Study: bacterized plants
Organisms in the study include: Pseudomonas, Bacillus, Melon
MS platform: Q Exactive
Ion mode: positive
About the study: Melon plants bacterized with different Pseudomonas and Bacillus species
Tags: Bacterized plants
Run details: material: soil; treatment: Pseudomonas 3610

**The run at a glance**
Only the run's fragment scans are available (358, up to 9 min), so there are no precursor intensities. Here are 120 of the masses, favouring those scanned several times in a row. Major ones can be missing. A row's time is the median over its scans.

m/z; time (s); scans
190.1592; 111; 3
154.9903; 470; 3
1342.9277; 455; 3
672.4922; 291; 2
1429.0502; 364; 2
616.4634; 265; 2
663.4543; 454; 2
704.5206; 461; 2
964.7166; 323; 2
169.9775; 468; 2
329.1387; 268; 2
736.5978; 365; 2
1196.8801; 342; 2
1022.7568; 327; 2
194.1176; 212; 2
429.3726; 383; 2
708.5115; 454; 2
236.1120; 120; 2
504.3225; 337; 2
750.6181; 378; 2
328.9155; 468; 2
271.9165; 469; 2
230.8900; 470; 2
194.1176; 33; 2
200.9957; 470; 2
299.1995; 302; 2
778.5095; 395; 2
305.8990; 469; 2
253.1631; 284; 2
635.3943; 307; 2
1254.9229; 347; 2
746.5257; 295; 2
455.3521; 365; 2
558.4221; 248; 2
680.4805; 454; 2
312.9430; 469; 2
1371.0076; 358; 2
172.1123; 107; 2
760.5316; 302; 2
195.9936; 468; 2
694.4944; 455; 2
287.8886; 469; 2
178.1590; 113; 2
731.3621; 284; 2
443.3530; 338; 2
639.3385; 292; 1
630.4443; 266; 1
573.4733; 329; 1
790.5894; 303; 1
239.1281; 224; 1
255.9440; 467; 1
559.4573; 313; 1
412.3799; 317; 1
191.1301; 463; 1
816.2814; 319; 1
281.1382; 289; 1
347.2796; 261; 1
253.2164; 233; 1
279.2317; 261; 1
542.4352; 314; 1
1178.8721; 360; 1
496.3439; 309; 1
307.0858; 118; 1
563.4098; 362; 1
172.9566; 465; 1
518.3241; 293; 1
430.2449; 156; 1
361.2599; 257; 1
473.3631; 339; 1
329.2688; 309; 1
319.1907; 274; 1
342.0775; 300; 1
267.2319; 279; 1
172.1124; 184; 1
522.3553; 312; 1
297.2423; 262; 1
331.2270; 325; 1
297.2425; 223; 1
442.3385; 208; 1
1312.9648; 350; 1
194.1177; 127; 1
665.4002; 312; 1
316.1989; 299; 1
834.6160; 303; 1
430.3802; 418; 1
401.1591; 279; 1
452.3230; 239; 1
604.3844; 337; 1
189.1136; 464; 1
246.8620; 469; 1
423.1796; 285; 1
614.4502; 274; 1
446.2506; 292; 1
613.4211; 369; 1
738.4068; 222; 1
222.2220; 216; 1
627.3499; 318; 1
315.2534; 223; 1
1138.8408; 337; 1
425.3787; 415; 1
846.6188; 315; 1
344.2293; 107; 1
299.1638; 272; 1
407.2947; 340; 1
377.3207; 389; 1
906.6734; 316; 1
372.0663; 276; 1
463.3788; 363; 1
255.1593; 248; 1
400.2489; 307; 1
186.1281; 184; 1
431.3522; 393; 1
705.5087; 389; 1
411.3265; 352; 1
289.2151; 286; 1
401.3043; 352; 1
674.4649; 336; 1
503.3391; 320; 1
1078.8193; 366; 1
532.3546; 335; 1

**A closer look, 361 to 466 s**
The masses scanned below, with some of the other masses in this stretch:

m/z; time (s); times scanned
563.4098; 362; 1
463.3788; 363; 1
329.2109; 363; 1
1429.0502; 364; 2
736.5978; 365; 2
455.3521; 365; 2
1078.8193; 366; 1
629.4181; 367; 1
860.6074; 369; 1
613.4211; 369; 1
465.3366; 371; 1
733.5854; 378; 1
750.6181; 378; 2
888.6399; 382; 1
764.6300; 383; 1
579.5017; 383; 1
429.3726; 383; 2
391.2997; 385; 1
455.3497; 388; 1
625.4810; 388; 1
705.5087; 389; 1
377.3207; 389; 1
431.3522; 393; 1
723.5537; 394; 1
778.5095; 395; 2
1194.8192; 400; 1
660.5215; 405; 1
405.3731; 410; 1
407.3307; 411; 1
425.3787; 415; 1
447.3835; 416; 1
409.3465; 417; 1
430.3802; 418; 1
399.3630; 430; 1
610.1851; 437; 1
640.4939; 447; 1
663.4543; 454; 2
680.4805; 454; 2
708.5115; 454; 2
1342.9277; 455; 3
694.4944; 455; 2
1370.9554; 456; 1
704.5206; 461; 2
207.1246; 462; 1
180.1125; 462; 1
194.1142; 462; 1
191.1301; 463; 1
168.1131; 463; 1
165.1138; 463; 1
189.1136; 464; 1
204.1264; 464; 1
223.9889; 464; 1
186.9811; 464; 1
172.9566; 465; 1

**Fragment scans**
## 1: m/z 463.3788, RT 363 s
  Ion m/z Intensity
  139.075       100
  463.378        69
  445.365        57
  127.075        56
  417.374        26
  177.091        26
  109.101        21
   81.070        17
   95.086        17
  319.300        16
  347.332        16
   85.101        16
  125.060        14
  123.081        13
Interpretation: Ion C29H51O4+, likely [M+H]+ of C29H50O4; structure open. Estimated probability 0.87.
Fragment ions: 81.070 = C6H9+; 85.101 = C6H13+; 95.086 = C7H11+; 109.101 = C8H13+; 123.081 = C8H11O+; 125.060 = C7H9O2+; 127.075 = C7H11O2+; 139.075 = C8H11O2+; 177.091 = C11H13O2+; 319.300 = C22H39O+; 347.332 = C24H43O+; 417.374 = C28H49O2+ (CH2O2 lost); 463.378 = precursor
Possible structures for C29H50O4 [M+H]+ (probability): Alpha-Tocospiro A, CC(=O)C1(O)C(C)=C(C)C(=O)C12CCC(C)(CCCC(C)CCCC(C)CCCC(C)C)O2 15%; CC(=O)C12OC(C)(CCCC(C)CCCC(C)CCCC(C)C)CCC1(O)C(=O)C(C)=C2C 9%; CC1=C(CCC(C)(O)CCCC(C)CCCC(C)CCCC(C)C)C(=O)C2(C)OC2(C)C1=O 5%; CC1=C(C)C(=O)C2(C)OC(C)(CCCC(C)CCCC(C)CCCC(C)C)CCC2(O)C1=O 4%; CC1=C(C)C(=O)C2(CCC(C)(O)CCCC(C)CCCC(C)CCCC(C)C)OC2(C)C1=O 4%; not listed 63%

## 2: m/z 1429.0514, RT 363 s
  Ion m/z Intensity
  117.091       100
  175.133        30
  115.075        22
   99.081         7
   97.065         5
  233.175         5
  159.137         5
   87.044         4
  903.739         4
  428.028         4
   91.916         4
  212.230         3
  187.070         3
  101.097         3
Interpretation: [M+NH4]+ of C72H146O25; best candidate, uncertain: CC(O)COC(C)COC(C)COC(C)COC(C)COC(C)COC(C)COC(C)COC(C)COC(C)COC(C)COC(C)COC(C)COC(C)COC(C)COC(C)COC(C)COC(C)COC(C)COC(C)COC(C)COC(C)COC(C)COC(C)CO. Estimated probability 0.63.
Fragment ions: 87.044 = C4H7O2+; 97.065 = C6H9O+; 99.081 = C6H11O+; 115.075 = C6H11O2+; 117.091 = C6H13O2+; 175.133 = C9H19O3+; 233.175 = C12H25O4+
Possible structures for C72H146O25 [M+NH4]+ (probability): CC(O)COC(C)COC(C)COC(C)COC(C)COC(C)COC(C)COC(C)COC(C)COC(C)COC(C)COC(C)COC(C)COC(C)COC(C)COC(C)COC(C)COC(C)COC(C)COC(C)COC(C)COC(C)COC(C)COC(C)CO 63%; not listed 37%

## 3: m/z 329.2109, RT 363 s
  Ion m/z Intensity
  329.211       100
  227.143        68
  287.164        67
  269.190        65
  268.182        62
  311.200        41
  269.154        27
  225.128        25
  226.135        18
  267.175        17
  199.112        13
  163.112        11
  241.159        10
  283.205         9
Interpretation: The ion is C21H29O3+. Estimated probability 1.00.
Fragment ions: 163.112 = C11H15O+; 199.112 = C14H15O+; 225.128 = C16H17O+; 226.135 = C16H18O+•; 227.143 = C16H19O+; 241.159 = C17H21O+ (C4H8O2 lost); 267.175 = C19H23O+ (C2H6O2 lost); 268.182 = C19H24O+•; 269.154 = C18H21O2+ (C3H8O lost); 269.190 = C19H25O+ (C2H4O2 lost); 283.205 = C20H27O+ (CH2O2 lost); 287.164 = C18H23O3+ (C3H6 lost); 311.200 = C21H27O2+ (H2O lost); 329.211 = precursor

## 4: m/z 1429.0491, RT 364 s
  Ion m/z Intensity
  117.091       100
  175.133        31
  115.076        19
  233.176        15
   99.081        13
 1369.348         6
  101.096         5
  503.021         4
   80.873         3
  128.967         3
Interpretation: [M+NH4]+ of C72H146O25; best candidate, uncertain: CC(O)COC(C)COC(C)COC(C)COC(C)COC(C)COC(C)COC(C)COC(C)COC(C)COC(C)COC(C)COC(C)COC(C)COC(C)COC(C)COC(C)COC(C)COC(C)COC(C)COC(C)COC(C)COC(C)COC(C)CO. This scan alone may not settle the call. Estimated probability 0.59.
Fragment ions: 99.081 = C6H11O+; 101.096 = C6H13O+; 115.076 = C6H11O2+; 117.091 = C6H13O2+; 175.133 = C9H19O3+; 233.176 = C12H25O4+
Possible structures for C72H146O25 [M+NH4]+ (probability): CC(O)COC(C)COC(C)COC(C)COC(C)COC(C)COC(C)COC(C)COC(C)COC(C)COC(C)COC(C)COC(C)COC(C)COC(C)COC(C)COC(C)COC(C)COC(C)COC(C)COC(C)COC(C)COC(C)COC(C)CO 59%; not listed 41%

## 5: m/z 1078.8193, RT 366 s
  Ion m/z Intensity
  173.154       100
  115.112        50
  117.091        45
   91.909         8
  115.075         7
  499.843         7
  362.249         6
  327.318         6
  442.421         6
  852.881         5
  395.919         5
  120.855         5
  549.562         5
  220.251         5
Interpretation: Small ions: 173.154 C10H21O2+, 115.112 C7H15O+, 115.075 C6H11O2+. No formula scored well. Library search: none.

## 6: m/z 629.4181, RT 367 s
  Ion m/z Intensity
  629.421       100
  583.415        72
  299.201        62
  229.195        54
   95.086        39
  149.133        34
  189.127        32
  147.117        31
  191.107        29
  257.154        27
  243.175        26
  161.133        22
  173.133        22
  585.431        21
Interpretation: Best ion formula, uncertain: C41H57O5+. Estimated probability 0.76.
Fragment ions: 95.086 = C7H11+; 147.117 = C11H15+; 149.133 = C11H17+; 161.133 = C12H17+; 173.133 = C13H17+; 189.127 = C13H17O+; 191.107 = C12H15O2+; 229.195 = C17H25+; 243.175 = C17H23O+; 257.154 = C17H21O2+; 299.201 = C20H27O2+; 583.415 = C40H55O3+ (CH2O2 lost); 585.431 = C40H57O3+ (CO2 lost); 629.421 = precursor

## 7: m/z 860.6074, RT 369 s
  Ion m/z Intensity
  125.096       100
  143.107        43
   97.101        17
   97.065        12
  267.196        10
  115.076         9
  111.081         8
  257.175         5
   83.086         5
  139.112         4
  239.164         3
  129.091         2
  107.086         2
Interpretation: Small ions: 143.107 C8H15O2+, 125.096 C8H13O+, 115.076 C6H11O2+, 111.081 C7H11O+, 97.101 C7H13+, 97.065 C6H9O+. No formula scored well. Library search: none.

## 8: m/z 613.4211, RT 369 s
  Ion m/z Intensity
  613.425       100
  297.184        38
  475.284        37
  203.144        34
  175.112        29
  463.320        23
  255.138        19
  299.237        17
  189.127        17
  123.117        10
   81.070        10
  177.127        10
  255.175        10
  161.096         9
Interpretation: Small ions: 123.117 C9H15+, 81.070 C6H9+. No formula scored well. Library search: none.

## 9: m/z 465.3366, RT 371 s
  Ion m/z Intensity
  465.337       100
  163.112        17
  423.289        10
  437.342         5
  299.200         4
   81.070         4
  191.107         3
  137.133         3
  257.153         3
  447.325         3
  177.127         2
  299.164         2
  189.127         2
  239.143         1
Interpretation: The ion is C31H45O3+. Estimated probability 0.98.
Fragment ions: 81.070 = C6H9+; 137.133 = C10H17+; 163.112 = C11H15O+; 177.127 = C12H17O+; 189.127 = C13H17O+; 191.107 = C12H15O2+; 239.143 = C17H19O+; 257.153 = C17H21O2+; 299.164 = C19H23O3+; 299.200 = C20H27O2+; 423.289 = C28H39O3+ (C3H6 lost); 437.342 = C30H45O2+ (CO lost); 447.325 = C31H43O2+ (H2O lost); 465.337 = precursor

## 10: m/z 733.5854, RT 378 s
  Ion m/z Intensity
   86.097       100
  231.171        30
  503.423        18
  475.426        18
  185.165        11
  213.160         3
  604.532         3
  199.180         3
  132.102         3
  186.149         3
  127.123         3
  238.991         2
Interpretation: Ion C42H77N4O6+, likely [M+H]+ of C42H76N4O6; structure open. Estimated probability 0.81.
Fragment ions: 86.097 = C5H12N+; 185.165 = C10H21N2O+; 231.171 = C11H23N2O3+; 475.426 = C30H55N2O2+; 503.423 = C31H55N2O3+

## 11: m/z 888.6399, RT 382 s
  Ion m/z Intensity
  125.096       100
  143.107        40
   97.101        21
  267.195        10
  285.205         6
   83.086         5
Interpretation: Small ions: 143.107 C8H15O2+, 125.096 C8H13O+, 97.101 C7H13+. No formula scored well. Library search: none.

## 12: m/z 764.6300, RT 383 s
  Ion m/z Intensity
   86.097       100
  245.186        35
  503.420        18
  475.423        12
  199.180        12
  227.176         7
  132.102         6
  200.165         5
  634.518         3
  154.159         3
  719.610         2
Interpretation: Small ions: 132.102 C6H14NO2+, 86.097 C5H12N+. No formula scored well. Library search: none.

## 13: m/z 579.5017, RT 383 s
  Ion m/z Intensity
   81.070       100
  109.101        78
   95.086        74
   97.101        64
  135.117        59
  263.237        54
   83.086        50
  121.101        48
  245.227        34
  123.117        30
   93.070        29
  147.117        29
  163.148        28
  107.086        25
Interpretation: Best ion formula, uncertain: C36H67O5+. This ion alone may not settle the call. Estimated probability 0.59.
Fragment ions: 81.070 = C6H9+; 83.086 = C6H11+; 93.070 = C7H9+; 95.086 = C7H11+; 97.101 = C7H13+; 107.086 = C8H11+; 109.101 = C8H13+; 121.101 = C9H13+; 123.117 = C9H15+; 135.117 = C10H15+; 147.117 = C11H15+; 163.148 = C12H19+; 245.227 = C18H29+; 263.237 = C18H31O+

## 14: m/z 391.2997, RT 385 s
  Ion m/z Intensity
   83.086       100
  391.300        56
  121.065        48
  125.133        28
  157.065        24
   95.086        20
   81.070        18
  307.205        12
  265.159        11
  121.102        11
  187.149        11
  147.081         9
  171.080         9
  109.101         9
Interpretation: Best ion formula, uncertain: C28H39O+. Estimated probability 0.84.
Fragment ions: 81.070 = C6H9+; 83.086 = C6H11+; 95.086 = C7H11+; 109.101 = C8H13+; 121.065 = C8H9O+; 121.102 = C9H13+; 125.133 = C9H17+; 147.081 = C10H11O+; 157.065 = C11H9O+; 171.080 = C12H11O+; 187.149 = C14H19+; 265.159 = C19H21O+; 307.205 = C22H27O+ (C6H12 lost); 391.300 = precursor

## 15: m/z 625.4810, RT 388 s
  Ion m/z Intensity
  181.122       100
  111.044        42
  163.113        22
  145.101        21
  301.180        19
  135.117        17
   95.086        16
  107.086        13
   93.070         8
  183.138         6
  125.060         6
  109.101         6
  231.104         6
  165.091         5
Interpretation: Small ions: 163.113 C11H15O+, 145.101 C11H13+, 135.117 C10H15+, 125.060 C7H9O2+, 111.044 C6H7O2+, 109.101 C8H13+, 107.086 C8H11+, 95.086 C7H11+, 93.070 C7H9+. Tentative formulas, best first: C33H70O8P+ 0.19; C40H65O5+ 0.13; C35H65N2O7+ 0.10. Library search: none.

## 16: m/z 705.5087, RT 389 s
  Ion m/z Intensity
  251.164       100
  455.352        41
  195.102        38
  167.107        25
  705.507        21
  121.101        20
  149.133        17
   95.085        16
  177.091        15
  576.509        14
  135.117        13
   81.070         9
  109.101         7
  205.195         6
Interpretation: Best ion formula, uncertain: C45H69O6+. Estimated probability 0.53.
Fragment ions: 81.070 = C6H9+; 95.085 = C7H11+; 109.101 = C8H13+; 121.101 = C9H13+; 135.117 = C10H15+; 149.133 = C11H17+; 167.107 = C10H15O2+; 177.091 = C11H13O2+; 195.102 = C11H15O3+; 205.195 = C15H25+; 251.164 = C15H23O3+; 455.352 = C30H47O3+; 705.507 = precursor
Possible structures for C45H68O6 [M+H]+ (probability): CC(C)CC1CC2(CCC3C(CC(C)C)C4=C(OC3(C)CCC3C2CC3(C)C)C(C)(C)C(=O)C(C)(C)C4=O)OC2=C1C(=O)C(C)(C)C(=O)C2(C)C 12%; not listed 88%

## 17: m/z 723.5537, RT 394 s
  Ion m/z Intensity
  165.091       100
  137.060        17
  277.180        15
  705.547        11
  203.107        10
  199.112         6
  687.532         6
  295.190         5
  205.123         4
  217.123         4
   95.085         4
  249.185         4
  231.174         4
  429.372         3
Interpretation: Tentative formulas, best first: C41H75N2O8+ 0.64; C46H75O6+ 0.35. If right, neutral C41H74N2O8, [M+H]+. Under C41H75N2O8+: assigned product ions: 687.532 C41H71N2O6+, 295.190 C17H27O4+, 277.180 C17H25O3+, 203.107 C13H15O2+, 199.112 C14H15O+, 165.091 C10H13O2+, 137.060 C8H9O2+. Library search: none.

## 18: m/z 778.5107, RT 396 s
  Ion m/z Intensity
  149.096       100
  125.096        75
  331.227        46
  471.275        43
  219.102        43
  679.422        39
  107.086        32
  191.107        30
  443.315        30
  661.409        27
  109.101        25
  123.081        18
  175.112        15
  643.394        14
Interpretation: Ion C43H72NO11+, likely [M+NH4]+ of C43H68O11; structure open. Estimated probability 0.70.
Fragment ions: 107.086 = C8H11+; 109.101 = C8H13+; 123.081 = C8H11O+; 125.096 = C8H13O+; 149.096 = C10H13O+; 175.112 = C12H15O+; 191.107 = C12H15O2+; 219.102 = C13H15O3+; 331.227 = C21H31O3+; 443.315 = C28H43O4+; 471.275 = C28H39O6+; 643.394 = C33H57NO11+•; 661.409 = C41H57O7+; 679.422 = C41H59O8+
Possible structures for C43H68O11 [M+NH4]+ (probability): CCC1(C2OC(C3OC(O)(CO)C(C)CC3C)CC2C)CCC(C2(C)CCC3(CC(OCc4ccccc4)C(C)C(C(C)C(OC)C(C)C(=O)O)O3)O2)O1 13%; CCC1(C2OC(C3OC(O)(CO)C(C)CC3C)CC2C)CCC(C2(C)CCC3(CC(O)C(C)C(C(C)C(OC)C(C)C(=O)OCc4ccccc4)O3)O2)O1 6%; not listed 81%

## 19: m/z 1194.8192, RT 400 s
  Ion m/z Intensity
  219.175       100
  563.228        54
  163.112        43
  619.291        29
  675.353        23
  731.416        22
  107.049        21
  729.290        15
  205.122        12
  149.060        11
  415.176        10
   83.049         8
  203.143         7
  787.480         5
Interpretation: Likely Antioxidant 1010, CC(C)(C)c1cc(CCC(=O)OCC(COC(=O)CCc2cc(C(C)(C)C)c(O)c(C(C)(C)C)c2)(COC(=O)CCc2cc(C(C)(C)C)c(O)c(C(C)(C)C)c2)COC(=O)CCc2cc(C(C)(C)C)c(O)c(C(C)(C)C)c2)cc(C(C)(C)C)c1O (C73H108O12, [M+NH4]+). Estimated probability 0.85.
Fragment ions: 83.049 = C5H7O+; 107.049 = C7H7O+ hydroxybenzyl; 149.060 = C9H9O2+; 163.112 = C11H15O+; 203.143 = C14H19O+; 205.122 = C13H17O2+; 219.175 = C15H23O+; 415.176 = C23H27O7+; 675.353 = C40H51O9+; 729.290 = C41H45O12+; 731.416 = C44H59O9+; 787.480 = C48H67O9+
Possible structures for C73H108O12 [M+NH4]+ (probability): Antioxidant 1010, CC(C)(C)c1cc(CCC(=O)OCC(COC(=O)CCc2cc(C(C)(C)C)c(O)c(C(C)(C)C)c2)(COC(=O)CCc2cc(C(C)(C)C)c(O)c(C(C)(C)C)c2)COC(=O)CCc2cc(C(C)(C)C)c(O)c(C(C)(C)C)c2)cc(C(C)(C)C)c1O 85%; not listed 15%

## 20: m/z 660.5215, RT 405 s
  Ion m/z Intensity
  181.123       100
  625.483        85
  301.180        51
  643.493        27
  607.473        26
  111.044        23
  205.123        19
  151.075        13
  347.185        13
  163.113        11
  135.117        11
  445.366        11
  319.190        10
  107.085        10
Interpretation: Ion C40H70NO6+, likely [M+NH4]+ of C40H66O6; structure open. Estimated probability 0.90.
Fragment ions: 107.085 = C8H11+; 111.044 = C6H7O2+; 135.117 = C10H15+; 151.075 = C9H11O2+; 163.113 = C11H15O+; 181.123 = C11H17O2+; 205.123 = C13H17O2+; 301.180 = C19H25O3+; 319.190 = C19H27O4+; 347.185 = C20H27O5+; 445.366 = C29H49O3+; 607.473 = C40H63O4+ (2 H2O + NH3 lost); 625.483 = C40H65O5+ (H2O + NH3 lost); 643.493 = C40H67O6+ (NH3 lost)
Possible structures for C40H66O6 [M+NH4]+ (probability): Cc1c(C)c2c(c(C)c1OCC(=O)CC(CCC(=O)C(C)C)C(=O)O)CCC(C)(CCCC(C)CCCC(C)CCCC(C)C)O2 41%; not listed 59%

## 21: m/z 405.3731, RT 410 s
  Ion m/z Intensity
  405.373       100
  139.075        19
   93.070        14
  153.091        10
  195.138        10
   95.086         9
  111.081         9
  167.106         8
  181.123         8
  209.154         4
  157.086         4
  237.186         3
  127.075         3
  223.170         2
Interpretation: Best ion formula, uncertain: C27H49O2+. This scan alone may not settle the call. Estimated probability 0.71.
Fragment ions: 93.070 = C7H9+; 95.086 = C7H11+; 111.081 = C7H11O+; 127.075 = C7H11O2+; 139.075 = C8H11O2+; 153.091 = C9H13O2+; 167.106 = C10H15O2+; 181.123 = C11H17O2+; 195.138 = C12H19O2+; 209.154 = C13H21O2+; 223.170 = C14H23O2+; 237.186 = C15H25O2+; 405.373 = precursor

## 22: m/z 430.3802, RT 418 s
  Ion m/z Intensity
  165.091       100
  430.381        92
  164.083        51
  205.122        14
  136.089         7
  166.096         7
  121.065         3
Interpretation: No formula scored well. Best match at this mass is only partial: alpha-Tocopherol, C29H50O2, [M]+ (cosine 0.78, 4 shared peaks).

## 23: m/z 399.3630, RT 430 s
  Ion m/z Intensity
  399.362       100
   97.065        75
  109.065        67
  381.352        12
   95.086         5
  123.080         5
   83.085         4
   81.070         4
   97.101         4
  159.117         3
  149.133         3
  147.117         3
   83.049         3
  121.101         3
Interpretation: [M+H]+ of C28H46O; best candidate, uncertain: campest-4-en-3-one, CC(C)C(C)CCC(C)C1CCC2C3CCC4=CC(=O)CCC4(C)C3CCC12C. Estimated probability 0.69. Class: Steroids and steroid derivatives.
Fragment ions: 81.070 = C6H9+; 83.085 = C6H11+; 95.086 = C7H11+; 97.065 = C6H9O+; 97.101 = C7H13+; 109.065 = C7H9O+; 123.080 = C8H11O+; 381.352 = C28H45+ (H2O lost); 399.362 = precursor
Possible structures for C28H46O [M+H]+ (probability): campest-4-en-3-one, CC(C)C(C)CCC(C)C1CCC2C3CCC4=CC(=O)CCC4(C)C3CCC12C 69%; CCC(C)CCCC(C)C1CCC2C3CCC4=CC(=O)CCC4(C)C3CCC12C 3%; not listed 28%

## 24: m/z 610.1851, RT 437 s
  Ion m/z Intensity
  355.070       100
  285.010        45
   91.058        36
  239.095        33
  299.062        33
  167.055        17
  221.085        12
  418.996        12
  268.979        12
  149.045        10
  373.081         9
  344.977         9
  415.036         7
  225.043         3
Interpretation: Reads as siloxane background ion. Estimated probability 0.95.

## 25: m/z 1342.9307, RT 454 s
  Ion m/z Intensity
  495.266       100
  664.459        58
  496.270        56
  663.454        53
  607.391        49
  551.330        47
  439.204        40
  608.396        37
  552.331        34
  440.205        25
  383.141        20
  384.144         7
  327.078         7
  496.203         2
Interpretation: Best ion formula, uncertain: C84H130NO8P2+. This ion alone may not settle the call. Much of the strong signal is not assigned to this ion.

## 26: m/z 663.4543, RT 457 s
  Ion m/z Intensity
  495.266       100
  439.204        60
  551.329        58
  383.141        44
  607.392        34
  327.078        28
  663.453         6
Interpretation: Neutral formula C42H63O4P ([M+H]+); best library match Tris(2,4-di-tert-butylphenyl)phosphate, SMILES CC(C)(C)c1ccc(OP(=O)(Oc2ccc(C(C)(C)C)cc2C(C)(C)C)Oc2ccc(C(C)(C)C)cc2C(C)(C)C)c(C(C)(C)C)c1.
Fragment ions: 383.141 = C22H24O4P+; 439.204 = C26H32O4P+; 495.266 = C30H40O4P+; 551.329 = C34H48O4P+; 607.392 = C38H56O4P+ (C4H8 lost); 663.453 = precursor

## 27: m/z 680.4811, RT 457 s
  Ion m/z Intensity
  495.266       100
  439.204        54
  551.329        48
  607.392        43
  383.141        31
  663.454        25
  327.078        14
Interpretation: Elutes with scan 26, and the two masses fit one molecule, C42H63O4P, as [M+H]+ there and [M+NH4]+ here. Likely Tris(2,4-di-tert-butylphenyl)phosphate, CC(C)(C)c1ccc(OP(=O)(Oc2ccc(C(C)(C)C)cc2C(C)(C)C)Oc2ccc(C(C)(C)C)cc2C(C)(C)C)c(C(C)(C)C)c1 (C42H63O4P, [M+NH4]+). Estimated probability 0.84. Class: Organic phosphoric acids and derivatives.
Fragment ions: 327.078 = C18H16O4P+; 383.141 = C22H24O4P+; 439.204 = C26H32O4P+; 495.266 = C30H40O4P+; 551.329 = C34H48O4P+; 607.392 = C38H56O4P+ (C4H11N lost); 663.454 = C42H64O4P+ (NH3 lost)
Possible structures for C42H63O4P [M+NH4]+ (probability): Tris(2,4-di-tert-butylphenyl)phosphate, CC(C)(C)c1ccc(OP(=O)(Oc2ccc(C(C)(C)C)cc2C(C)(C)C)Oc2ccc(C(C)(C)C)cc2C(C)(C)C)c(C(C)(C)C)c1 84%; not listed 16%

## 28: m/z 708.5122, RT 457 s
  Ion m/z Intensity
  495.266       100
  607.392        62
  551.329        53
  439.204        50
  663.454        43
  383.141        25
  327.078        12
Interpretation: Losses from the precursor: C2H7N to 663.454. Tentative formulas, best first: C44H71NO4P+ 0.12. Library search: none.

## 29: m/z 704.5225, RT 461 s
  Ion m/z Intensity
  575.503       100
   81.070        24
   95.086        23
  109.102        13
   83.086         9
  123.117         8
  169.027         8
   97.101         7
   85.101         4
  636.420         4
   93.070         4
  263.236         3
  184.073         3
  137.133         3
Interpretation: [M+NH4]+ of C38H71O8P; a weak lead is CCCCCC=CCC=CCCCCCCCC(=O)OC(COC(=O)CCCCCCCCCCCCCCC)COP(=O)(O)OC or something close to it. Estimated probability 0.55.
Fragment ions: 81.070 = C6H9+; 83.086 = C6H11+; 85.101 = C6H13+; 93.070 = C7H9+; 95.086 = C7H11+; 97.101 = C7H13+; 109.102 = C8H13+; 123.117 = C9H15+; 169.027 = C4H10O5P+; 575.503 = C37H67O4+

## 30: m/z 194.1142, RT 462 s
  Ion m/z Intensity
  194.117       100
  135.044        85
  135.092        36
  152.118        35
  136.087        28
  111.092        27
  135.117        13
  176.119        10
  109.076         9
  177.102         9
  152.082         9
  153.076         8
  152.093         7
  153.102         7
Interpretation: Small ions: 152.082 C7H10N3O+, 135.092 C8H11N2+. No formula scored well. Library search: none.

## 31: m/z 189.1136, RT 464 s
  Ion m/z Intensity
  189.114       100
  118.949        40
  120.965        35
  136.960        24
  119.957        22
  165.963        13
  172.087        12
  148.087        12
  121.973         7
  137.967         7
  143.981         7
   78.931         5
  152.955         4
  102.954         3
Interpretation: Reads as inorganic or metal-containing ion. Estimated probability 0.80.

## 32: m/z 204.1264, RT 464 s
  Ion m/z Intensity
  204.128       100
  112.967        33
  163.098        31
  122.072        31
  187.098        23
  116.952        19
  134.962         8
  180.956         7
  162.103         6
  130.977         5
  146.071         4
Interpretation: Small ions: 146.071 C8H8N3+. No formula scored well. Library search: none.

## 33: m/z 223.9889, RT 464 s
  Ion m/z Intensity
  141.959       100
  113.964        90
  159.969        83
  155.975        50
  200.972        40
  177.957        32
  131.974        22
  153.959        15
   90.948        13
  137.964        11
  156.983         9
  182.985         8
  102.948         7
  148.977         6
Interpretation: Reads as inorganic or metal-containing ion. Estimated probability 0.80.

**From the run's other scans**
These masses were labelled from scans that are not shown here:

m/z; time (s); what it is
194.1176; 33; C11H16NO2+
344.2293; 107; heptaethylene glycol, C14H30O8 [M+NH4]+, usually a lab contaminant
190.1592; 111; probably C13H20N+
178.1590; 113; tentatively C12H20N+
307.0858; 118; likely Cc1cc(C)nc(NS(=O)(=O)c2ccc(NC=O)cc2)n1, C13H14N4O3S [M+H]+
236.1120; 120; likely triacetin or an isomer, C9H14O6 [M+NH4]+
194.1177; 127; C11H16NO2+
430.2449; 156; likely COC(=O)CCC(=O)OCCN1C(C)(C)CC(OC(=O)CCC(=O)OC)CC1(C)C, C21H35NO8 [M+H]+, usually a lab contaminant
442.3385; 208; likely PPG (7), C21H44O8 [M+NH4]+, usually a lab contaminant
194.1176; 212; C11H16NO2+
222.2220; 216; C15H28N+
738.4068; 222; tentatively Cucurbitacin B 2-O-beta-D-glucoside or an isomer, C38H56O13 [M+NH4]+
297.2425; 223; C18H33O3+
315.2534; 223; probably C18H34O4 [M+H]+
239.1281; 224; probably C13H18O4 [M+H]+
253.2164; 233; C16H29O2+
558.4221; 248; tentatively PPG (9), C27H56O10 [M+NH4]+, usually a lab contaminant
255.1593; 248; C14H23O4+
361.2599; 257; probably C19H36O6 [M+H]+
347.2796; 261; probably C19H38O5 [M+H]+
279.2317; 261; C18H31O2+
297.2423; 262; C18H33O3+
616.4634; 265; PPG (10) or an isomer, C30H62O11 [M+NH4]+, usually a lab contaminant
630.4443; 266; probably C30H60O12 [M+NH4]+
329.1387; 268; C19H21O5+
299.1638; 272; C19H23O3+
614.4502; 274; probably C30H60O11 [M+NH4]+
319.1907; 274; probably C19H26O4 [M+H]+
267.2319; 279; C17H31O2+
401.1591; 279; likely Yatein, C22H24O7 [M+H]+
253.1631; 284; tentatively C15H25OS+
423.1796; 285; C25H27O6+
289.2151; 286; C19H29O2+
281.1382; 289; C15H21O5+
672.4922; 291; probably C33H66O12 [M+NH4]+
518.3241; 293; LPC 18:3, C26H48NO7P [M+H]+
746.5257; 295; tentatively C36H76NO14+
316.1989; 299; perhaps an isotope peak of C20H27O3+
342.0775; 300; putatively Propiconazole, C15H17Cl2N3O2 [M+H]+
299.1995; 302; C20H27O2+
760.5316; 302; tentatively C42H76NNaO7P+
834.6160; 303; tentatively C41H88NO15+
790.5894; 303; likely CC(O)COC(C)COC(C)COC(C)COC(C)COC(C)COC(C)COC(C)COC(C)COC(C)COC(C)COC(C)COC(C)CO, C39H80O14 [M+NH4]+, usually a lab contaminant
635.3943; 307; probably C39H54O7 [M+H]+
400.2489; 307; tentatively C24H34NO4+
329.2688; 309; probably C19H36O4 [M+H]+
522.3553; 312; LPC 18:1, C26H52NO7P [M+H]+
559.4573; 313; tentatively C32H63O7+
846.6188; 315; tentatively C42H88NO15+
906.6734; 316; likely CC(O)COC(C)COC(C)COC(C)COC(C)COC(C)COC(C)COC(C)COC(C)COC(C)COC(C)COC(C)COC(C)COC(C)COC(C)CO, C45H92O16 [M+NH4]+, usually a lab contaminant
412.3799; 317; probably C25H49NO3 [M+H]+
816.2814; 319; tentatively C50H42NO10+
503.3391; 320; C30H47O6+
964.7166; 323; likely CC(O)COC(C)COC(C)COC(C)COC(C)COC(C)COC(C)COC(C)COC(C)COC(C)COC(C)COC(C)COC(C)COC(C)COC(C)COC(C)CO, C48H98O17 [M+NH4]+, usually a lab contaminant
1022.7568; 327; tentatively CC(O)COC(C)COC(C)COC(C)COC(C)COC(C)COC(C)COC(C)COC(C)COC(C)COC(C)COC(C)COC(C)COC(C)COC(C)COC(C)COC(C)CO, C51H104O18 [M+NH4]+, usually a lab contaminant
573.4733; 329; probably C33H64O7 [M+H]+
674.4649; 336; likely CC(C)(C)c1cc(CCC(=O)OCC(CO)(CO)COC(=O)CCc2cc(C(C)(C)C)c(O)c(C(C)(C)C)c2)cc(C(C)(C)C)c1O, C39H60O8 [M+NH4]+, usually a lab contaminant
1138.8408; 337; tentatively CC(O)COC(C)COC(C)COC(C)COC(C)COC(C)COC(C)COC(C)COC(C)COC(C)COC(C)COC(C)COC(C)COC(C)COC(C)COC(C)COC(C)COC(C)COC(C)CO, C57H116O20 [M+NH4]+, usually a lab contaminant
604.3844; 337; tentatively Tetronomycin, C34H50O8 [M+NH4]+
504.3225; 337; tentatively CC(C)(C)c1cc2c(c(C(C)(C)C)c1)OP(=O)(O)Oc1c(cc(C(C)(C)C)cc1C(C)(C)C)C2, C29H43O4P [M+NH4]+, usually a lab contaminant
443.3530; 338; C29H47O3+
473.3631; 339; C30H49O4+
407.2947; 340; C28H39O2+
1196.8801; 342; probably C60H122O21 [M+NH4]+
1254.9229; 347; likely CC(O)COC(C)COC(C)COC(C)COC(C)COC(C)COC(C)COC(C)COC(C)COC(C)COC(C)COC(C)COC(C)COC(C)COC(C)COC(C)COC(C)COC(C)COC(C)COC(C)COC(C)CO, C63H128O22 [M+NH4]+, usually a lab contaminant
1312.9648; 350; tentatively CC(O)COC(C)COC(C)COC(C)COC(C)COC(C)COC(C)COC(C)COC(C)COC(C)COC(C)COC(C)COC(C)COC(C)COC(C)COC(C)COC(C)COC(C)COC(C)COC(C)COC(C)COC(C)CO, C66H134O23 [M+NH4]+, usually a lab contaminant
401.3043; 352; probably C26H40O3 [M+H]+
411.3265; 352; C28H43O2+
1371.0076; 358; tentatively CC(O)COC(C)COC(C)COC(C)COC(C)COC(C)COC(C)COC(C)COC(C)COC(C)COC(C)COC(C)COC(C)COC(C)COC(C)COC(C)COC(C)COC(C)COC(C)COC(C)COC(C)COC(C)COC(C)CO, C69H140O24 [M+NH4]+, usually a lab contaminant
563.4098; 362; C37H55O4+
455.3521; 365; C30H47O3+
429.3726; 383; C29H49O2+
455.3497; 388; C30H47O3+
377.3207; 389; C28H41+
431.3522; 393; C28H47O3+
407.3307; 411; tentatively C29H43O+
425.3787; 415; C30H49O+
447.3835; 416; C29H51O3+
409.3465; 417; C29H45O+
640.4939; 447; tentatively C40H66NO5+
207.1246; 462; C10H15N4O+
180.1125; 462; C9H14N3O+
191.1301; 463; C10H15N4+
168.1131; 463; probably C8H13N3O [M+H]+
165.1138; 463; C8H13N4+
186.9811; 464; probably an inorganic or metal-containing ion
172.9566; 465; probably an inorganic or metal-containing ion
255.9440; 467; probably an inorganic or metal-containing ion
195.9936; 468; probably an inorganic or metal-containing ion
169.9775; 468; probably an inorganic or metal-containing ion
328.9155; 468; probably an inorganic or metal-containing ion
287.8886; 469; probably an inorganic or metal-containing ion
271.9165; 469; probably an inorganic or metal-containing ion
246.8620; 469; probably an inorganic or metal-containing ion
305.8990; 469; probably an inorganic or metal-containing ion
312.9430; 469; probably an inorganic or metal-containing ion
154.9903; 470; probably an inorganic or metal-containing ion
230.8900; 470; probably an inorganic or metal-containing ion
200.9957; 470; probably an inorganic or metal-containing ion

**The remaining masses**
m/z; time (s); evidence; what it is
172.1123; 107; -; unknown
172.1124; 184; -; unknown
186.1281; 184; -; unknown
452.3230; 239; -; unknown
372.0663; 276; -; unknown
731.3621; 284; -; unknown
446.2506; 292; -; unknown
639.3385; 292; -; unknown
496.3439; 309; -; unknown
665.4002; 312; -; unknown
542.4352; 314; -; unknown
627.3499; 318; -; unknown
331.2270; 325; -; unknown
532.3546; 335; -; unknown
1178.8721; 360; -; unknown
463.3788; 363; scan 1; probably C29H50O4 [M+H]+
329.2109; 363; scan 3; C21H29O3+
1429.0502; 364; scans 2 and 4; tentatively CC(O)COC(C)COC(C)COC(C)COC(C)COC(C)COC(C)COC(C)COC(C)COC(C)COC(C)COC(C)COC(C)COC(C)COC(C)COC(C)COC(C)COC(C)COC(C)COC(C)COC(C)COC(C)COC(C)COC(C)CO, C72H146O25 [M+NH4]+, usually a lab contaminant
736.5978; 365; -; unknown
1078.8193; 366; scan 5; unknown
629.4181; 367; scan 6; tentatively C41H57O5+
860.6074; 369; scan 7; unknown
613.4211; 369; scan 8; unknown
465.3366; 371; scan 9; C31H45O3+
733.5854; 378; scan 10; probably C42H76N4O6 [M+H]+
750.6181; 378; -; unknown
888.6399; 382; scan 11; unknown
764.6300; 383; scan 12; unknown
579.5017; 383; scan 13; tentatively C36H67O5+
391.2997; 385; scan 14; tentatively C28H39O+
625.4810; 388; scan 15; unknown
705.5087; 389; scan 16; tentatively C45H69O6+
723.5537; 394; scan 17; unknown
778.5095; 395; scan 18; probably C43H68O11 [M+NH4]+
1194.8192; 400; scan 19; likely Antioxidant 1010, C73H108O12 [M+NH4]+, usually a lab contaminant
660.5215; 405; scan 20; probably C40H66O6 [M+NH4]+
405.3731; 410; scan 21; tentatively C27H49O2+
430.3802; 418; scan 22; unknown
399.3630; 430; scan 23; tentatively campest-4-en-3-one, C28H46O [M+H]+
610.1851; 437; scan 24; probably a siloxane background ion
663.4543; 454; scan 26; putatively Tris(2,4-di-tert-butylphenyl)phosphate, C42H63O4P [M+H]+, usually a lab contaminant
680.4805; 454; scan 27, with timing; probably [M+NH4]+ of the molecule that gives 663.4543 (putatively Tris(2,4-di-tert-butylphenyl)phosphate), usually a lab contaminant
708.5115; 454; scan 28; unknown
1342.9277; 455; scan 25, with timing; probably [2M+NH4]+ of the molecule that gives 663.4543 (putatively Tris(2,4-di-tert-butylphenyl)phosphate), usually a lab contaminant
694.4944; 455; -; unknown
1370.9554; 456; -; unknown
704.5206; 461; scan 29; tentatively CCCCCC=CCC=CCCCCCCCC(=O)OC(COC(=O)CCCCCCCCCCCCCCC)COP(=O)(O)OC or an isomer, C38H71O8P [M+NH4]+
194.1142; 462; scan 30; unknown
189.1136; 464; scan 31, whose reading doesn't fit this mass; unknown
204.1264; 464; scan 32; unknown
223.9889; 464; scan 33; probably an inorganic or metal-containing ion

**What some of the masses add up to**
- At 454 s, 3 masses probably come from one molecule, putatively Tris(2,4-di-tert-butylphenyl)phosphate (C42H63O4P), usually a lab contaminant: 663.4543 [M+H]+, 680.4805 [M+NH4]+ and 1342.9277 [2M+NH4]+.